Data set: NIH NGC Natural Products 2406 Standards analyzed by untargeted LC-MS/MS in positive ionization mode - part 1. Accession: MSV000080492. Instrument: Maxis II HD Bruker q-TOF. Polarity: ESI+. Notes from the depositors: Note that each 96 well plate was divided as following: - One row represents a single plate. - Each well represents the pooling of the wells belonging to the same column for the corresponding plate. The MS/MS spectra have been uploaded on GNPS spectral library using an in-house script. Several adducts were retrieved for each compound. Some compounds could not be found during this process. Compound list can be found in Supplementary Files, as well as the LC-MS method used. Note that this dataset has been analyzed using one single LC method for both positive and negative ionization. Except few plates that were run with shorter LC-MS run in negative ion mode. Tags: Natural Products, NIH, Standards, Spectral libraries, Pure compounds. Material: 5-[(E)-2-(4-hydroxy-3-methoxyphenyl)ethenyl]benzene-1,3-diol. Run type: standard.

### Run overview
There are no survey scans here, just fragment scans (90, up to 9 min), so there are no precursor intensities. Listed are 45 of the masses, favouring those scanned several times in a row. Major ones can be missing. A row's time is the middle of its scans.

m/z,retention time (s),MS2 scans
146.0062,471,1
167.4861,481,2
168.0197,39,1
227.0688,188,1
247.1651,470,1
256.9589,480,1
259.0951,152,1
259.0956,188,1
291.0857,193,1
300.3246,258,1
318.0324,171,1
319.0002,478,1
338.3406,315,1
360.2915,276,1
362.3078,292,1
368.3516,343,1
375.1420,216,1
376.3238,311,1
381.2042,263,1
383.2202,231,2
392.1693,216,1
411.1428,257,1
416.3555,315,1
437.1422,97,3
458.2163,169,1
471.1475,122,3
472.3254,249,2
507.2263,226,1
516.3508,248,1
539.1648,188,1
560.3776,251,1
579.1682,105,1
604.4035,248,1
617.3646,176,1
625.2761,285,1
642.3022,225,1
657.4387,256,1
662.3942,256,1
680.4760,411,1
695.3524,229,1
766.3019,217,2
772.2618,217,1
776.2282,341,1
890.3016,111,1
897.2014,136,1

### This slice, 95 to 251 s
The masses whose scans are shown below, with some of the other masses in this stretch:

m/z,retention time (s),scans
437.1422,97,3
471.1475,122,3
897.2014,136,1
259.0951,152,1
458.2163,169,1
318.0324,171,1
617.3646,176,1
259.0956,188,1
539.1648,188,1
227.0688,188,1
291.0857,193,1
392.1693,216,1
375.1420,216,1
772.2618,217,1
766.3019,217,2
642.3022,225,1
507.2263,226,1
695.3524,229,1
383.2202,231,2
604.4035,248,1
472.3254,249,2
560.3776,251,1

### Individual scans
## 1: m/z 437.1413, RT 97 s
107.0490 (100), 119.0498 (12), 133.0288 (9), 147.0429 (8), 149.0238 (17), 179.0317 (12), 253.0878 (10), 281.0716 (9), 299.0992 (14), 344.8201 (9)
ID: Ion C21H25O10+, likely [M+H]+ of C21H24O10; structure open. Likely class: Linear 1,3-diarylpropanoids.
Peak formulas, by exact mass: m/z 299.0992 C10H19O10+; m/z 253.0878 C16H13O3+; m/z 149.0238 C8H5O3+; m/z 147.0429 C9H7O2+; m/z 133.0288 C8H5O2+; m/z 119.0498 C8H7O+; m/z 107.0490 C7H7O+
Ranked candidates for C21H24O10 [M+H]+: Coatlin A, O=C(c1ccc(O)c(C2OC(CO)C(O)C(O)C2O)c1O)C(O)Cc1ccc(O)cc1: 9%; Phloridzin, O=C(CCc1ccc(O)cc1)c1c(O)cc(O)cc1OC1OC(CO)C(O)C(O)C1O: 7%; O=C(Cc1ccc(O)cc1)C(O)c1ccc(O)c(C2OC(CO)C(O)C(O)C2O)c1O: 4%; other: 80%

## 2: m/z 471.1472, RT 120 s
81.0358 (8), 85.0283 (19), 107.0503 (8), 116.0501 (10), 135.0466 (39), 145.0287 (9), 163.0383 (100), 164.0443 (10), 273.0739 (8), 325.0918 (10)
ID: Ion formula probably C21H27O12+.
Peak formulas, by exact mass: m/z 325.0918 C15H17O8+; m/z 273.0739 C15H13O5+; m/z 163.0383 C9H7O3+; m/z 145.0287 C9H5O2+; m/z 107.0503 C7H7O+; m/z 85.0283 C4H5O2+

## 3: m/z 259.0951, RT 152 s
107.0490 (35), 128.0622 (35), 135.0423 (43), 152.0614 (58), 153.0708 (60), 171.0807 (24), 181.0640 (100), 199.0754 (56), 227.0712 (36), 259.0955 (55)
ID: Ion C15H15O4+, likely [M+H]+ of C15H14O4; structure open. Likely class: Stilbenes.
Peak formulas, by exact mass: m/z 259.0955 C15H15O4+ (precursor); m/z 227.0712 C14H11O3+ (CH4O lost); m/z 199.0754 C13H11O2+ (C2H4O2 lost); m/z 181.0640 C13H9O+ (C2H6O3 lost); m/z 171.0807 C12H11O+ (C3H4O3 lost); m/z 153.0708 C12H9+; m/z 135.0423 C8H7O2+; m/z 107.0490 C7H7O+
Ranked candidates for C15H14O4 [M+H]+: Rhapontigenin, COc1ccc(C=Cc2cc(O)cc(O)c2)cc1O: 18%; Isorhapontigenin, COc1cc(C=Cc2cc(O)cc(O)c2)ccc1O: 11%; other: 71%

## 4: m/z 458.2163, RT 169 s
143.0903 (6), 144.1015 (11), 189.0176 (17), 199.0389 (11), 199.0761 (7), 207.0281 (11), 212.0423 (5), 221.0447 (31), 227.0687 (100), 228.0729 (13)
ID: Ion formula probably C25H32NO7+.
Peak formulas, by exact mass: m/z 227.0687 C14H11O3+; m/z 221.0447 C11H9O5+; m/z 207.0281 C10H7O5+; m/z 199.0761 C13H11O2+; m/z 199.0389 C12H7O3+; m/z 144.1015 C7H14NO2+

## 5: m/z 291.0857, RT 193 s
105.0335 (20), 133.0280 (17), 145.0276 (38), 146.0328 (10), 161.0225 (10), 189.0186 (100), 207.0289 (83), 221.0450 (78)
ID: Likely Officinalin isobutyrate, COC(=O)c1cc2ccc(=O)oc2cc1OC(=O)C(C)C (C15H14O6, [M+H]+). Likely class: Coumarins and derivatives.
Peak formulas, by exact mass: m/z 221.0450 C11H9O5+ from *Oc1cc2oc(=O)ccc2cc1C(=O)OC; m/z 207.0289 C10H7O5+ (C5H8O lost); m/z 161.0225 C9H5O3+; m/z 145.0276 C9H5O2+; m/z 133.0280 C8H5O2+; m/z 105.0335 C7H5O+ benzoyl
Ranked candidates for C15H14O6 [M+H]+: Officinalin isobutyrate, COC(=O)c1cc2ccc(=O)oc2cc1OC(=O)C(C)C: 88%; other: 12%

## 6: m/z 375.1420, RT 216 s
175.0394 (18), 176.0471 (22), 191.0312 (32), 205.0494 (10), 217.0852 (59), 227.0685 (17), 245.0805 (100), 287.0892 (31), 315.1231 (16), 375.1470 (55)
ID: Ion C20H23O7+, likely [M+H]+ of C20H22O7; structure open. Likely class: Coumarins and derivatives.
Peak formulas, by exact mass: m/z 375.1470 C20H23O7+ (precursor); m/z 315.1231 C18H19O5+ (C2H4O2 lost); m/z 287.0892 C16H15O5+ (C4H8O2 lost); m/z 245.0805 C14H13O4+; m/z 227.0685 C14H11O3+; m/z 217.0852 C13H13O3+; m/z 205.0494 C11H9O4+; m/z 175.0394 C10H7O3+
Ranked candidates for C20H22O7 [M+H]+: CC(=O)OC(C)(C)C1Oc2cc3oc(=O)ccc3cc2C1OC(=O)C(C)C: 23%; CC(=O)OC1c2cc3ccc(=O)oc3cc2OC1C(C)(C)OC(=O)C(C)C (in silico): 10%; CC(=O)OC(C)(C)C1Oc2ccc3ccc(=O)oc3c2C1OC(=O)C(C)C: 4%; other: 63%

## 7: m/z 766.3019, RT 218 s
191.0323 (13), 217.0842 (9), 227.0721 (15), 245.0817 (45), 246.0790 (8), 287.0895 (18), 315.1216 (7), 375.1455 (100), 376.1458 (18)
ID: Elutes with scan 6, and together they fit one molecule, C20H22O7, as [M+H]+ there and [2M+NH4]+ here. That would make the ion C40H48NO14+.
Peak formulas, by exact mass: m/z 376.1458 C12H26NO12+; m/z 315.1216 C18H19O5+; m/z 287.0895 C16H15O5+; m/z 246.0790 C13H12NO4+; m/z 245.0817 C14H13O4+; m/z 227.0721 C14H11O3+; m/z 217.0842 C13H13O3+; m/z 191.0323 C10H7O4+

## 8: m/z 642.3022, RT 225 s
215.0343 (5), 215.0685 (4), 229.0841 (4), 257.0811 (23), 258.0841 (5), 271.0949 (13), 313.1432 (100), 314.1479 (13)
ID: Composition C38H44NO8+; not identified further. Likely class: Coumarins and derivatives.
Peak formulas, by exact mass: m/z 313.1432 C19H21O4+; m/z 271.0949 C16H15O4+; m/z 257.0811 C15H13O4+; m/z 229.0841 C14H13O3+; m/z 215.0685 C13H11O3+; m/z 215.0343 C12H7O4+

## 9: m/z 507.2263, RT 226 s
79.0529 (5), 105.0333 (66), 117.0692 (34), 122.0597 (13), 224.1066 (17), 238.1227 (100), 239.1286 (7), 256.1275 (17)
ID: Asperphenamate, O=C(NC(COC(=O)C(Cc1ccccc1)NC(=O)c1ccccc1)Cc1ccccc1)c1ccccc1; C32H30N2O4, [M+H]+. No standard was run. Likely class: Carboxylic acids and derivatives.
Peak formulas, by exact mass: m/z 238.1227 C16H16NO+ from *CC(Cc1ccccc1)NC(=O)c1ccccc1; m/z 224.1066 C15H14NO+ from *C(Cc1ccccc1)NC(=O)c1ccccc1; m/z 122.0597 C7H8NO+ from *NC(=O)c1ccccc1; m/z 117.0692 C9H9+; m/z 105.0333 C7H5O+ benzoyl; m/z 79.0529 C6H7+ from *c1ccccc1
Ranked candidates for C32H30N2O4 [M+H]+: Asperphenamate, O=C(NC(COC(=O)C(Cc1ccccc1)NC(=O)c1ccccc1)Cc1ccccc1)c1ccccc1: 98%; other: 2%

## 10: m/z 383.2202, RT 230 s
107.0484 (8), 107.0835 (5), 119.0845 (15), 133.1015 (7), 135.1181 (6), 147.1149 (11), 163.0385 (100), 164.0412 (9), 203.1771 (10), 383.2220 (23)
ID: [M+H]+ of C24H30O4; probably C=C1CCC2C(C)(C)C(O)CCC2(C)C1COc1ccc2ccc(=O)oc2c1 or a near isomer. Likely class: Coumarins and derivatives.
Peak formulas, by exact mass: m/z 383.2220 C24H31O4+ (precursor); m/z 203.1771 C15H23+; m/z 163.0385 C9H7O3+; m/z 135.1181 C10H15+; m/z 133.1015 C10H13+; m/z 119.0845 C9H11+; m/z 107.0484 C7H7O+
Ranked candidates for C24H30O4 [M+H]+: C=C1CCC2C(C)(C)C(O)CCC2(C)C1COc1ccc2ccc(=O)oc2c1: 17%; Farnesiferol B, C=C1CCC(O)C(C)(C)C1CCC(C)=CCOc1ccc2ccc(=O)oc2c1: 15%; C=C1CC(C)(C)C2CC(O)CCC2(C)C1COc1ccc2ccc(=O)oc2c1: 7%; CC1=CC2C(C)(C)CC(O)CC2(C)CC1COc1ccc2ccc(=O)oc2c1: 4%; CC1=CCC2C(CCC(O)C2(C)C)C1(C)COc1ccc2ccc(=O)oc2c1: 4%; other: 53%

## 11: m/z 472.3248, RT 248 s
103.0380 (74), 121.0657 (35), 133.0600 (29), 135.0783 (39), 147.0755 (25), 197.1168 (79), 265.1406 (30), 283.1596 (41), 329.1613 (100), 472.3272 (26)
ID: Composition C25H46NO7+; not identified further.
Peak formulas, by exact mass: m/z 472.3272 C25H46NO7+ (precursor); m/z 329.1613 C16H25O7+; m/z 197.1168 C11H17O3+; m/z 121.0657 C8H9O+; m/z 103.0380 C4H7O3+

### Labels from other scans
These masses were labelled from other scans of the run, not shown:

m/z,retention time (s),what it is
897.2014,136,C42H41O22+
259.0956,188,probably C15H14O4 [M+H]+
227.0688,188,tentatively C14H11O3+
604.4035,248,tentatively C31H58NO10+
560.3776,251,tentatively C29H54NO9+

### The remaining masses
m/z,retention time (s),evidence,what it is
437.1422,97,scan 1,probably C21H24O10 [M+H]+
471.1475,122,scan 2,tentatively C21H27O12+
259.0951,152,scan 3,probably C15H14O4 [M+H]+
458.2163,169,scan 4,tentatively C25H32NO7+
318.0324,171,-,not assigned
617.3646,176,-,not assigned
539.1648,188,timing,probably [2M+Na]+ of the molecule that gives 259.0956 (C15H14O4)
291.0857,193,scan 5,"likely Officinalin isobutyrate, C15H14O6 [M+H]+"
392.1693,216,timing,probably [M+NH4]+ of the molecule that gives 375.1420 (C20H22O7)
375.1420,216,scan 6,probably C20H22O7 [M+H]+
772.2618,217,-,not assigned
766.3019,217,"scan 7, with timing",probably [2M+NH4]+ of the molecule that gives 375.1420 (C20H22O7)
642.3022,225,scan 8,C38H44NO8+
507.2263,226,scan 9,"Asperphenamate, C32H30N2O4 [M+H]+"
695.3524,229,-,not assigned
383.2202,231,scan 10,"likely C=C1CCC2C(C)(C)C(O)CCC2(C)C1COc1ccc2ccc(=O)oc2c1 or an isomer, C24H30O4 [M+H]+"
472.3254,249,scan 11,C25H46NO7+

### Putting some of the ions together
- At 188 s, 2 masses probably come from one molecule, C15H14O4: 259.0956 [M+H]+ and 539.1648 [2M+Na]+.
- At 216 s, 3 masses probably come from one molecule, C20H22O7: 375.1420 [M+H]+, 392.1693 [M+NH4]+ and 766.3019 [2M+NH4]+.